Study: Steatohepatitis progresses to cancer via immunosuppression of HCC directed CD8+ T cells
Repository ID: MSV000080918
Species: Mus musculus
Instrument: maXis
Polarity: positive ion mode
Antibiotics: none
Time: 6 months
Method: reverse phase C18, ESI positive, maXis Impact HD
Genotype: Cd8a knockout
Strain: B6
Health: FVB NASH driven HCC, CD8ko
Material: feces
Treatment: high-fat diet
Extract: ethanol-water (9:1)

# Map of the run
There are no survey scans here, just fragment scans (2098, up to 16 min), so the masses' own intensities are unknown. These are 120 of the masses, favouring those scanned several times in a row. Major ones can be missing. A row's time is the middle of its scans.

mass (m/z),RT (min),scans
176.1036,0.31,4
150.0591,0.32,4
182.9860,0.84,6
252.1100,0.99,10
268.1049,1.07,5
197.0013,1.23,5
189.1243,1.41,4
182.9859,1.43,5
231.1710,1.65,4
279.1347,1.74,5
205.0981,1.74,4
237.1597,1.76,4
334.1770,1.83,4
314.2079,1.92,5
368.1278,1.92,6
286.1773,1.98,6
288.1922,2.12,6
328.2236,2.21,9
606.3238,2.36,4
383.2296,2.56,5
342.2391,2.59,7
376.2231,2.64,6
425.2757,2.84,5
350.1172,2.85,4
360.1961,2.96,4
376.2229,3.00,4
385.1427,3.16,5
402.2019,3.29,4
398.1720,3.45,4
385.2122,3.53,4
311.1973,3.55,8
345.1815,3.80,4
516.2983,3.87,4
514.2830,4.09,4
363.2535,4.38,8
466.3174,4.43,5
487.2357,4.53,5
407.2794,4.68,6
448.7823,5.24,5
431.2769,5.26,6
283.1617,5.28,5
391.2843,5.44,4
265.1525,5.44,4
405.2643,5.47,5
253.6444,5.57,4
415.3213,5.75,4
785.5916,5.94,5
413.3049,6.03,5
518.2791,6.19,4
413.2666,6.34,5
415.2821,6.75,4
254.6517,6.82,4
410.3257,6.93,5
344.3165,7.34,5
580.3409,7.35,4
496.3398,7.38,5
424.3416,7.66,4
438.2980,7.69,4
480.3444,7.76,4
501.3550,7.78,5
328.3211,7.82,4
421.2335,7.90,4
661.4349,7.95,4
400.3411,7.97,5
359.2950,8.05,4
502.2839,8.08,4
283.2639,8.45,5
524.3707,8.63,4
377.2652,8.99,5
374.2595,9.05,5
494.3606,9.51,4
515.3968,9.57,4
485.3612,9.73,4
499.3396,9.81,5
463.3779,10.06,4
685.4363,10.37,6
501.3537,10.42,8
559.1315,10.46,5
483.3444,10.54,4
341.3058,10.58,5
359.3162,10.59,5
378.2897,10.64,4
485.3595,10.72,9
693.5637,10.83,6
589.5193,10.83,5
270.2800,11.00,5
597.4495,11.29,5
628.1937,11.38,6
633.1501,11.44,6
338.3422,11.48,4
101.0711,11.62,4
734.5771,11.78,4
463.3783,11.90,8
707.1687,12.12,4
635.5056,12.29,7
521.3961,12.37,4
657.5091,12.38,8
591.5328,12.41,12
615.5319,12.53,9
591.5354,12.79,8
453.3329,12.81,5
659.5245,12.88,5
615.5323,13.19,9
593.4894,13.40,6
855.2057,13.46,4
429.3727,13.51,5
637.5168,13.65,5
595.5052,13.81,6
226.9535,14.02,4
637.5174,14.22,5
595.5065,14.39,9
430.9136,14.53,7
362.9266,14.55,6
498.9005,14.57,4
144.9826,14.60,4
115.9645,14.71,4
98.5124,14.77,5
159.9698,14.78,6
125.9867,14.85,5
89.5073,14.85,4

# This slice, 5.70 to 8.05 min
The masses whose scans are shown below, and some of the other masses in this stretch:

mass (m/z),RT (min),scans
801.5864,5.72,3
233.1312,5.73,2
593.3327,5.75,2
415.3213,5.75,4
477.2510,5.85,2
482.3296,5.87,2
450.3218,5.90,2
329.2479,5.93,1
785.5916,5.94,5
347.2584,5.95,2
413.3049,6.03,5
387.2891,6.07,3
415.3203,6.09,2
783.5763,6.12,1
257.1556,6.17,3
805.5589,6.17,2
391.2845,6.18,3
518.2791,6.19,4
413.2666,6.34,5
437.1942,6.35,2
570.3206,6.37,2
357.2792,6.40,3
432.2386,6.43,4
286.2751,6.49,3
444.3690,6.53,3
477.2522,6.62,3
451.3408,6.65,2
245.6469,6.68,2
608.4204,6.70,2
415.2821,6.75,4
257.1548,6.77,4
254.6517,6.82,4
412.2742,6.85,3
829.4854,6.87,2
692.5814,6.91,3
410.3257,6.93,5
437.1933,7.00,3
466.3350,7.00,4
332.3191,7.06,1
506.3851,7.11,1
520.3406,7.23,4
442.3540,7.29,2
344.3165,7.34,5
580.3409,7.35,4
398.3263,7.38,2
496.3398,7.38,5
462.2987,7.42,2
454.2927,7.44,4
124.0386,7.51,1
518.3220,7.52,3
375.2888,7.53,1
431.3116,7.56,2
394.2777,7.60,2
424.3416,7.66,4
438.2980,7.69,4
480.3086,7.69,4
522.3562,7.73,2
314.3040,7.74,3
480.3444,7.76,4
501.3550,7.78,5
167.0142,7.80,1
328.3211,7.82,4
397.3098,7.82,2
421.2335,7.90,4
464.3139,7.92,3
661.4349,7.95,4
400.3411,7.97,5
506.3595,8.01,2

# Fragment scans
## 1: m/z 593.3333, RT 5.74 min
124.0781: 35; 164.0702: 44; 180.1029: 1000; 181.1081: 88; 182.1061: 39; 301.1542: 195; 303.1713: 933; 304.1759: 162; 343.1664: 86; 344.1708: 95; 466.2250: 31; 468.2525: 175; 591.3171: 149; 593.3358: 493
Ion C33H45N4O6+, likely [M+H]+ of C33H44N4O6; structure open.
Annotated peaks:
164.0702 = C9H10NO2+
180.1029 = C10H14NO2+
301.1542 = C17H21N2O3+
593.3358 = C33H45N4O6+ (precursor)
Possible structures for C33H44N4O6 [M+H]+ (probability):
Urobilinogen, CCC1=C(C)C(Cc2[nH]c(Cc3[nH]c(CC4NC(=O)C(C)=C4CC)c(C)c3CCC(=O)O)c(CCC(=O)O)c2C)NC1=O, p=47%
CCC1=C(C)C(Cc2[nH]c(Cc3[nH]c(CC4NC(=O)C(CC)=C4C)c(C)c3CCC(=O)O)c(CCC(=O)O)c2C)NC1=O, p=14%
not listed, p=39%

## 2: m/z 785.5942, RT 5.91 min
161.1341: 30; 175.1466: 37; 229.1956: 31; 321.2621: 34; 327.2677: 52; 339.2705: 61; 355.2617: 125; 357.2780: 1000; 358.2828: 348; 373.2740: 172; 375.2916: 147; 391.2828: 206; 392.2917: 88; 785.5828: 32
Ion formula C48H81O8+; adduct and structure open.
Annotated peaks:
327.2677 = C23H35O+
339.2705 = C24H35O+
355.2617 = C24H35O2+
357.2780 = C24H37O2+
373.2740 = C24H37O3+
375.2916 = C24H39O3+
391.2828 = C24H39O4+

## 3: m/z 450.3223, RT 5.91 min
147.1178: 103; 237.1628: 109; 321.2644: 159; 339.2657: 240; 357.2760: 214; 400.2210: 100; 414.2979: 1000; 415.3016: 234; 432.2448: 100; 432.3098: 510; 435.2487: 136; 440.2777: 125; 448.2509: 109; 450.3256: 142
Ion formula C26H44NO5+; adduct and structure open.
Annotated peaks:
147.1178 = C11H15+
237.1628 = C18H21+
321.2644 = C17H37O5+
339.2657 = C24H35O+
357.2760 = C24H37O2+
414.2979 = C26H40NO3+
432.3098 = C26H42NO4+
450.3256 = C26H44NO5+ (precursor)

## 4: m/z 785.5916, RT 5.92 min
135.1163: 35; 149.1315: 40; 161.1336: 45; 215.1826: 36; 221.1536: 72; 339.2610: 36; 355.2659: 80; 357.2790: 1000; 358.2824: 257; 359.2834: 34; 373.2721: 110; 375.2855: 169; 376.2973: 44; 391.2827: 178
Ion formula C48H81O8+; adduct and structure open.
Annotated peaks:
161.1336 = C12H17+
221.1536 = C14H21O2+
355.2659 = C24H35O2+
357.2790 = C24H37O2+
373.2721 = C24H37O3+
375.2855 = C24H39O3+
391.2827 = C24H39O4+

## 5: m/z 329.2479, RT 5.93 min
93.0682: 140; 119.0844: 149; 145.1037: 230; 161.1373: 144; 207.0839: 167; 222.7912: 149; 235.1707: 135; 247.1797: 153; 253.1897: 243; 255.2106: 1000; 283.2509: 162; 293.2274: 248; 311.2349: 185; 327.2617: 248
Mass differences fit H2O to 311.2349, 2 H2O to 293.2274. Formula candidates: C22H33O2+, score 0.84. The first would be C22H32O2 as [M+H]+. Under C22H33O2+: peaks explained: 311.2349 C22H31O+, 293.2274 C22H29+, 255.2106 C19H27+, 235.1707 C15H23O2+, 119.0844 C9H11+, 93.0682 C7H9+. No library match.

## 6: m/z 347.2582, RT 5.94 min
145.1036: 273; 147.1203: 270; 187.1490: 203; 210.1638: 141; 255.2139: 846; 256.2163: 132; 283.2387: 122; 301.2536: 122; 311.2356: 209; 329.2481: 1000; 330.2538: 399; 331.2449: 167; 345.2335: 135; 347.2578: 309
Ion formula C22H35O3+; adduct and structure open.

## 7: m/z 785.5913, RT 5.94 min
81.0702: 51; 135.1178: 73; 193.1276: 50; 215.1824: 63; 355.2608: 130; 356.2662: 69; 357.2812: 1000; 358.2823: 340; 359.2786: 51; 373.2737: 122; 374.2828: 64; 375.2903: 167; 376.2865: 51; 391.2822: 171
Ion formula C48H81O8+; adduct and structure open.
Annotated peaks:
81.0702 = C6H9+
135.1178 = C10H15+
355.2608 = C24H35O2+
357.2812 = C24H37O2+
359.2786 = C20H39O5+
373.2737 = C24H37O3+
375.2903 = C24H39O3+
391.2822 = C24H39O4+

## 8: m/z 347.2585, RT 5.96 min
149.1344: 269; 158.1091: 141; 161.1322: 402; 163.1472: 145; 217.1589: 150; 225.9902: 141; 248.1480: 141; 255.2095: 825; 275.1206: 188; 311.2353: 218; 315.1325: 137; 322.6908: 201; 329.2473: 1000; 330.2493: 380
Ion formula C22H35O3+; adduct and structure open.
Annotated peaks:
161.1322 = C12H17+
163.1472 = C12H19+
217.1589 = C15H21O+
255.2095 = C19H27+
311.2353 = C22H31O+
329.2473 = C22H33O2+

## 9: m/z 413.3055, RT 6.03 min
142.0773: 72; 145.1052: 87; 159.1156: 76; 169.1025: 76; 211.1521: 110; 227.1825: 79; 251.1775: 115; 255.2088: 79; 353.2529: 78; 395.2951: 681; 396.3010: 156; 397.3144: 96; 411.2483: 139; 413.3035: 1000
Ion formula C27H41O3+; adduct and structure open.
Annotated peaks:
159.1156 = C12H15+
169.1025 = C13H13+
251.1775 = C19H23+
255.2088 = C19H27+
395.2951 = C27H39O2+
413.3035 = C27H41O3+ (precursor)
Possible structures for C27H40O3 [M+H]+ (probability):
Calcipotriol, C=C1C(=CC=C2CCCC3(C)C2CCC3C(C)C=CC(O)C2CC2)CC(O)CC1O, p=21%
5alpha,8alpha-Epidioxycholesta-6,9(11),22-trien-3beta-ol, CC(C)CC=CC(C)C1CCC2C34C=CC5(CC(O)CCC5(C)C3=CCC12C)OO4, p=3%
not listed, p=76%

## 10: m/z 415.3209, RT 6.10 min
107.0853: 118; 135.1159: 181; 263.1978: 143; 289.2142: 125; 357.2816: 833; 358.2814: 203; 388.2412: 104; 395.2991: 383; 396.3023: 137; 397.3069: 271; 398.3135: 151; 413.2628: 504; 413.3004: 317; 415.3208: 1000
Ion formula C27H43O3+; adduct and structure open.
Annotated peaks:
107.0853 = C8H11+
135.1159 = C10H15+
263.1978 = C17H27O2+
289.2142 = C19H29O2+
357.2816 = C24H37O2+
397.3069 = C27H41O2+
415.3208 = C27H43O3+ (precursor)

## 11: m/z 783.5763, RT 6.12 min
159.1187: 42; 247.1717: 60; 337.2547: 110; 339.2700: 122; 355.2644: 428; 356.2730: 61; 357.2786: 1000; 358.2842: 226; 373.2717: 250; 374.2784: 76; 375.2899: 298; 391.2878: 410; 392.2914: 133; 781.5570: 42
Tentatively CC(CCC(=O)O)C1CCC2C3C(O)CC4CC(OC(=O)CCC(C)C5CCC6C7C(O)CC8CC(O)CCC8(C)C7CC(O)C56C)CCC4(C)C3CCC12C or a related isomer (C48H78O8, [M+H]+).
Annotated peaks:
247.1717 = C16H23O2+
339.2700 = C24H35O+
355.2644 = C24H35O2+
357.2786 = C24H37O2+
373.2717 = C24H37O3+
375.2899 = C24H39O3+
391.2878 = C24H39O4+
Possible structures for C48H78O8 [M+H]+ (probability):
CC(CCC(=O)O)C1CCC2C3C(O)CC4CC(OC(=O)CCC(C)C5CCC6C7C(O)CC8CC(O)CCC8(C)C7CC(O)C56C)CCC4(C)C3CCC12C, p=38%
CC(CCC(=O)OC1CCC2(C)C(C1)CC(O)C1C2CC(O)C2(C)C(C(C)CCC(=O)O)CCC12)C1CCC2C3CCC4CC(O)CCC4(C)C3CC(O)C12C, p=10%
CC(CCC(=O)OC1CCC2(C)C(C1)CC(O)C1C2CC(O)C2(C)C(C(C)CCC(=O)O)CCC12)C1CCC2C3C(O)CC4CC(O)CCC4(C)C3CCC12C, p=7%
not listed, p=45%

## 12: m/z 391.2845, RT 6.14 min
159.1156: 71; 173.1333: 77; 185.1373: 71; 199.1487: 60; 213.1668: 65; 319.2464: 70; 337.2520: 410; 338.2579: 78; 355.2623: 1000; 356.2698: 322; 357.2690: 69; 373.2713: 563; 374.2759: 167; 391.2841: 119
Tentative: 3a,7k-chenodeoxy-cholic-acid (C24H38O4, [M+H]+), CC(CCC(=O)O)C1CCC2C3C(=O)CC4CC(O)CCC4(C)C3CCC12C, or a close isomer.
Annotated peaks:
159.1156 = C12H15+
173.1333 = C13H17+
199.1487 = C15H19+
337.2520 = C24H33O+
355.2623 = C24H35O2+
373.2713 = C24H37O3+
391.2841 = C24H39O4+ (precursor)

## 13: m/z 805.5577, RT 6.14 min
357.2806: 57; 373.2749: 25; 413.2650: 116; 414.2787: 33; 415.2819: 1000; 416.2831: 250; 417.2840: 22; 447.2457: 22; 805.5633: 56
Appears at about the same time as scan 11, and the two masses fit one molecule, C48H78O8, as [M+H]+ there and [M+Na]+ here. The ion is then C48H78NaO8+.
Annotated peaks:
357.2806 = C24H37O2+
805.5633 = C48H78NaO8+ (precursor)
Possible structures for C48H78O8 [M+Na]+ (probability):
CC(CCC(=O)OC1CCC2(C)C(C1)CC(O)C1C2CC(O)C2(C)C(C(C)CCC(=O)O)CCC12)C1CCC2C3CCC4CC(O)CCC4(C)C3CC(O)C12C, p=13%
CC(CCC(=O)OC1CCC2(C)C(C1)CC(O)C1C2CC(O)C2(C)C(C(C)CCC(=O)O)CCC12)C1CCC2C3C(O)CC4CC(O)CCC4(C)C3CCC12C, p=11%
not listed, p=76%

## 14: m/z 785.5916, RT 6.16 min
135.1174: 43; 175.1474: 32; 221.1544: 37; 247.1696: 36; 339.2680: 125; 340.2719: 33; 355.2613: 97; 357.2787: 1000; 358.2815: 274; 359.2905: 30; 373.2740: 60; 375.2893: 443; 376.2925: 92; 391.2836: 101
Ion formula C48H81O8+; adduct and structure open.
Annotated peaks:
135.1174 = C10H15+
339.2680 = C24H35O+
355.2613 = C24H35O2+
357.2787 = C24H37O2+
373.2740 = C24H37O3+
375.2893 = C24H39O3+
391.2836 = C24H39O4+

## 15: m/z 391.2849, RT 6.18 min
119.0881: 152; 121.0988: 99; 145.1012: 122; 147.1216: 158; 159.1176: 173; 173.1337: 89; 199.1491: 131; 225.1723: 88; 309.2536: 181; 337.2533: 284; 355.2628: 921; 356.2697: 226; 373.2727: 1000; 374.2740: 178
Ion formula C24H39O4+; adduct and structure open. Class: Steroids and steroid derivatives. May be an in-source fragment.
Annotated peaks:
145.1012 = C11H13+
159.1176 = C12H15+
173.1337 = C13H17+
199.1491 = C15H19+
337.2533 = C24H33O+
355.2628 = C24H35O2+
373.2727 = C24H37O3+

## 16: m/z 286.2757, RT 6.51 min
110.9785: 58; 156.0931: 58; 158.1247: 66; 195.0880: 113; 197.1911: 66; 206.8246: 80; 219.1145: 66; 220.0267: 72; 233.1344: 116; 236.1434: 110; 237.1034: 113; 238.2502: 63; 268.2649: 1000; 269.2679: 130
Ion C17H36NO2+, likely [M+H]+ of C17H35NO2; structure open.
Annotated peaks:
197.1911 = C13H25O+
238.2502 = C16H32N+
268.2649 = C17H34NO+

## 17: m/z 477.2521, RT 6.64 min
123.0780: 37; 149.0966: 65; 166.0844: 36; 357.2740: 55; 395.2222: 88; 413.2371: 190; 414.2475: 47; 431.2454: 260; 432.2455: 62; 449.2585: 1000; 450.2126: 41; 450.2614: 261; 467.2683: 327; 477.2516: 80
Mass differences fit CO to 449.2585, CH2O2 to 431.2454, CH2O2 + H2O to 413.2371. No formula scored well. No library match.

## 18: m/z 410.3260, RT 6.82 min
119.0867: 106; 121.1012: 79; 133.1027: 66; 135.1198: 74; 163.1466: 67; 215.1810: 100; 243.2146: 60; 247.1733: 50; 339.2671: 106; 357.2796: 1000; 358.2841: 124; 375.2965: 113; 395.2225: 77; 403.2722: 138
Ion C24H44NO4+, likely [M+NH4]+ of C24H40O4; structure open.
Annotated peaks:
119.0867 = C9H11+
121.1012 = C9H13+
133.1027 = C10H13+
163.1466 = C12H19+
215.1810 = C16H23+
339.2671 = C24H35O+
357.2796 = C24H37O2+
Possible structures for C24H40O4 [M+NH4]+ (probability):
Hyodeoxycholic acid, CC(CCC(=O)O)C1CCC2C3CC(O)C4CC(O)CCC4(C)C3CCC12C, p=10%
CC(CC(=O)O)C1CCC2C3CC(O)CC4CC(O)CCC4(C)C3CCC12C, p=5%
Deoxycholic acid, CC(CCC(=O)O)C1CCC2C3CCC4CC(O)CCC4(C)C3CC(O)C12C, p=4%
Isodeoxycholic acid, CC(CCC(=O)O)C1CCC2C3C(O)CC4CCCCC4(C)C3CC(O)C12C, p=3%
not listed, p=78%

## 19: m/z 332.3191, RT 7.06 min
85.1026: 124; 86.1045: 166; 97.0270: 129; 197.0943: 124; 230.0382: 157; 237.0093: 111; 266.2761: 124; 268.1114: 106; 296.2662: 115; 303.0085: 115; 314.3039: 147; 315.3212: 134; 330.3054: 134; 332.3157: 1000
Tentative composition C19H42NO3+. This scan alone may not settle the call. Some main peaks are unassigned, so the spectrum may be mixed.

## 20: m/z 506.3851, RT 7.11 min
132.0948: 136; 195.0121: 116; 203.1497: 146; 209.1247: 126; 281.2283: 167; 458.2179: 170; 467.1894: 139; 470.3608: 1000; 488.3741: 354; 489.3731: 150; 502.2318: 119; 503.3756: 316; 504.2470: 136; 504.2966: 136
Tentative composition C30H52NO5+.

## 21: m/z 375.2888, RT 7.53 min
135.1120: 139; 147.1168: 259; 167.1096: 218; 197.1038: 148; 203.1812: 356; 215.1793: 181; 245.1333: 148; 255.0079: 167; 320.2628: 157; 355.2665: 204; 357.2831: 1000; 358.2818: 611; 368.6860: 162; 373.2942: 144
Tentative composition C24H39O3+. Some main peaks are unassigned, so the spectrum may be mixed.

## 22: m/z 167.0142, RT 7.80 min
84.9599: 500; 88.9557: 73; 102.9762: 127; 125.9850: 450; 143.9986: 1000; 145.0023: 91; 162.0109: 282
Likely inorganic or metal-containing ion. This scan alone may not settle the call.

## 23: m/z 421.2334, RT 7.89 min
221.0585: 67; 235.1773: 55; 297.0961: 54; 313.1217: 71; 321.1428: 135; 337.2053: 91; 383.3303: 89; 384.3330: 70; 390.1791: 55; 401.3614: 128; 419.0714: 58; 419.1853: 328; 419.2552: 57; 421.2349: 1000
Tentative composition C18H39NaO7P+.

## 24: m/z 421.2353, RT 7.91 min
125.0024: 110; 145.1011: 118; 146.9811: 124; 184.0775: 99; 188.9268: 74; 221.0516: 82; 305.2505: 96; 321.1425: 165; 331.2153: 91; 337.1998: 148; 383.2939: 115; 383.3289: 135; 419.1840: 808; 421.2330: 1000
Tentative composition C18H39NaO7P+. This scan alone may not settle the call.

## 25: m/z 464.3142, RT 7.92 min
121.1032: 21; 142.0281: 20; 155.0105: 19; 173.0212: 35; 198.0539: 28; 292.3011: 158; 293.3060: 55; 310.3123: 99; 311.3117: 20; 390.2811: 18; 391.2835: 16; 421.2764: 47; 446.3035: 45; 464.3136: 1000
Ion C23H47NO6P+, likely [M+H]+ of C23H46NO6P; structure open.
Annotated peaks:
155.0105 = C3H8O5P+
173.0212 = C3H10O6P+
292.3011 = C20H38N+
310.3123 = C20H40NO+
446.3035 = C23H45NO5P+
464.3136 = C23H47NO6P+ (precursor)

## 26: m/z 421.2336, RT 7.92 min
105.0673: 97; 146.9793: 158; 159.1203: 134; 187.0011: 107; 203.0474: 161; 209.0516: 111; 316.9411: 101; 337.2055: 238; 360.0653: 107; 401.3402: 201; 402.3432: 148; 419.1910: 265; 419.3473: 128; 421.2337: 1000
Tentative composition C18H39NaO7P+. This scan alone may not settle the call.

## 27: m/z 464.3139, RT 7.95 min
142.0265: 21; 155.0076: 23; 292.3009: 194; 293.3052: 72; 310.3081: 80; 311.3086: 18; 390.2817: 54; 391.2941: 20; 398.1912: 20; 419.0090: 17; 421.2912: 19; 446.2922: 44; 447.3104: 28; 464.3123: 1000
A weak lead: LPE O-18:2, C23H46NO6P, [M+H]+.
Annotated peaks:
142.0265 = C2H9NO4P+
292.3009 = C20H38N+
310.3081 = C20H40NO+
391.2941 = C21H44O4P+
464.3123 = C23H47NO6P+ (precursor)

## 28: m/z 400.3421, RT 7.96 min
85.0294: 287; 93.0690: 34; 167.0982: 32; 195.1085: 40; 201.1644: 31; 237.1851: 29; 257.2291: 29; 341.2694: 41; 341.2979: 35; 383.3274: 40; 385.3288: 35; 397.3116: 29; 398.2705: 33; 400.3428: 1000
Tentative composition C23H46NO4+. Class: Fatty Acyls.
Annotated peaks:
85.0294 = C4H5O2+
93.0690 = C7H9+
201.1644 = C15H21+
341.2694 = C20H37O4+
400.3428 = C23H46NO4+ (precursor)

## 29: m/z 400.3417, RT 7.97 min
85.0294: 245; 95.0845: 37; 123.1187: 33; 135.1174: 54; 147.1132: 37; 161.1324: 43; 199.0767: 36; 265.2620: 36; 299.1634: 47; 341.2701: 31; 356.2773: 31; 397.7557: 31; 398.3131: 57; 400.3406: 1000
Tentative composition C23H46NO4+. Class: Fatty Acyls.
Annotated peaks:
85.0294 = C4H5O2+
95.0845 = C7H11+
135.1174 = C10H15+
161.1324 = C12H17+
341.2701 = C20H37O4+
356.2773 = C20H38NO4+
400.3406 = C23H46NO4+ (precursor)

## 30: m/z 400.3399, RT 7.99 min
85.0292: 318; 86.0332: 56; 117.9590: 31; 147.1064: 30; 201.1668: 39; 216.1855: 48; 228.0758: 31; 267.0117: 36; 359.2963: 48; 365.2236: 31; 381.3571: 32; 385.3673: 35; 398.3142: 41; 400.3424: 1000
Ion formula C23H46NO4+; adduct and structure open. This scan alone may not settle the call.
Annotated peaks:
85.0292 = C4H5O2+
400.3424 = C23H46NO4+ (precursor)

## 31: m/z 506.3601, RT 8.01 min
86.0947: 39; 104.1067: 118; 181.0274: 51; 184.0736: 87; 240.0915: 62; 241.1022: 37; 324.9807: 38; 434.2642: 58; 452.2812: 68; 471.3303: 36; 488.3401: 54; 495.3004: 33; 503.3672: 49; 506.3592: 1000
Tentative composition C26H53NO6P+.

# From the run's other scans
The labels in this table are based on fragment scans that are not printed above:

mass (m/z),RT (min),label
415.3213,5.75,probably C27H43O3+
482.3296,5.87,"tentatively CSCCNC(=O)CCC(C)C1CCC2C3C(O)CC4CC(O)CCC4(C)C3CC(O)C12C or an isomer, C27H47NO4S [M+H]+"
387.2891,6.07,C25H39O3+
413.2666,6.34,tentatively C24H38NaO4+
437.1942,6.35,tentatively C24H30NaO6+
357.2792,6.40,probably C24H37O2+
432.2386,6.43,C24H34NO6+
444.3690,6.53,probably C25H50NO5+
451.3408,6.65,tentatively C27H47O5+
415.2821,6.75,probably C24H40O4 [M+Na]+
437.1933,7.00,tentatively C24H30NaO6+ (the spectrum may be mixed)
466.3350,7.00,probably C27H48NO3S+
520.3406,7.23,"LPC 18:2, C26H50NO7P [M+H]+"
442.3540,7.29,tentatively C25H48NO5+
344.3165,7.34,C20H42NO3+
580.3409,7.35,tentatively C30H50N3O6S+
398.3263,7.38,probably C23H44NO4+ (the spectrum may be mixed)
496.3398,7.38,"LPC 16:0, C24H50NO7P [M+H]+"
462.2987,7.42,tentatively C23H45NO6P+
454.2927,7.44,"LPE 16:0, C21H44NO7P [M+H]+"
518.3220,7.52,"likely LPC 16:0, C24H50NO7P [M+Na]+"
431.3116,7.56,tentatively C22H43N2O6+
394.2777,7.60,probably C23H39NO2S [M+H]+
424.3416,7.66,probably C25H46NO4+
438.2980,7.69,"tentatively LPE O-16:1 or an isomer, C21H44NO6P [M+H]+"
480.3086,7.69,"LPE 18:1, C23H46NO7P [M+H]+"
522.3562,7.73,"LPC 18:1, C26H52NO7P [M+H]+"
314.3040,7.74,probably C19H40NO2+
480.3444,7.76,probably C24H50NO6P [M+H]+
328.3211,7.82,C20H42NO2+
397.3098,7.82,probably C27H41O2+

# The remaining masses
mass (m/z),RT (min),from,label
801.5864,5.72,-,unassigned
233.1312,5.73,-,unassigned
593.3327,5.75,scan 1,probably C33H44N4O6 [M+H]+
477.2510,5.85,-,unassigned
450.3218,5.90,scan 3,C26H44NO5+
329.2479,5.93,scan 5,unassigned
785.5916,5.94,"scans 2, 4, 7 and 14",C48H81O8+
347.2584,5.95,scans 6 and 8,probably C22H35O3+
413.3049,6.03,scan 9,C27H41O3+
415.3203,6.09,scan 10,C27H43O3+
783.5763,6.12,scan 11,"tentatively CC(CCC(=O)O)C1CCC2C3C(O)CC4CC(OC(=O)CCC(C)C5CCC6C7C(O)CC8CC(O)CCC8(C)C7CC(O)C56C)CCC4(C)C3CCC12C or an isomer, C48H78O8 [M+H]+"
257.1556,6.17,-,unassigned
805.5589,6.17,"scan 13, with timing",probably [M+Na]+ of the molecule that gives 783.5763 (C48H78O8)
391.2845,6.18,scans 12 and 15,"tentatively 3a,7k-chenodeoxy-cholic-acid or an isomer, C24H38O4 [M+H]+"
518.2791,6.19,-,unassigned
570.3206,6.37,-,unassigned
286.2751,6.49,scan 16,probably C17H35NO2 [M+H]+
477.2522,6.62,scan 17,unassigned
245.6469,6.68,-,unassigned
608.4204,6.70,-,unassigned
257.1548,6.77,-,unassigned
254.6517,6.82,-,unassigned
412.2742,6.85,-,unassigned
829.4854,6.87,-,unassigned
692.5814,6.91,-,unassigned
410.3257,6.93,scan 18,probably C24H40O4 [M+NH4]+
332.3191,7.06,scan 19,tentatively C19H42NO3+ (the spectrum may be mixed)
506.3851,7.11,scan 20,tentatively C30H52NO5+
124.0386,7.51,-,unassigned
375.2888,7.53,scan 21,tentatively C24H39O3+ (the spectrum may be mixed)
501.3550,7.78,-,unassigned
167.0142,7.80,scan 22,probably an inorganic or metal-containing ion
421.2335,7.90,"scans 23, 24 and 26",tentatively C18H39NaO7P+
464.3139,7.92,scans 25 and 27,"tentatively LPE O-18:2, C23H46NO6P [M+H]+"
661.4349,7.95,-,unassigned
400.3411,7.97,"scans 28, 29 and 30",tentatively C23H46NO4+
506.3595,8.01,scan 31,tentatively C26H53NO6P+

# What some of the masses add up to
- At 6.12 min, 2 masses probably come from one molecule, tentatively CC(CCC(=O)O)C1CCC2C3C(O)CC4CC(OC(=O)CCC(C)C5CCC6C7C(O)CC8CC(O)CCC8(C)C7CC(O)C56C)CCC4(C)C3CCC12C or an isomer (C48H78O8): 783.5763 [M+H]+ and 805.5589 [M+Na]+.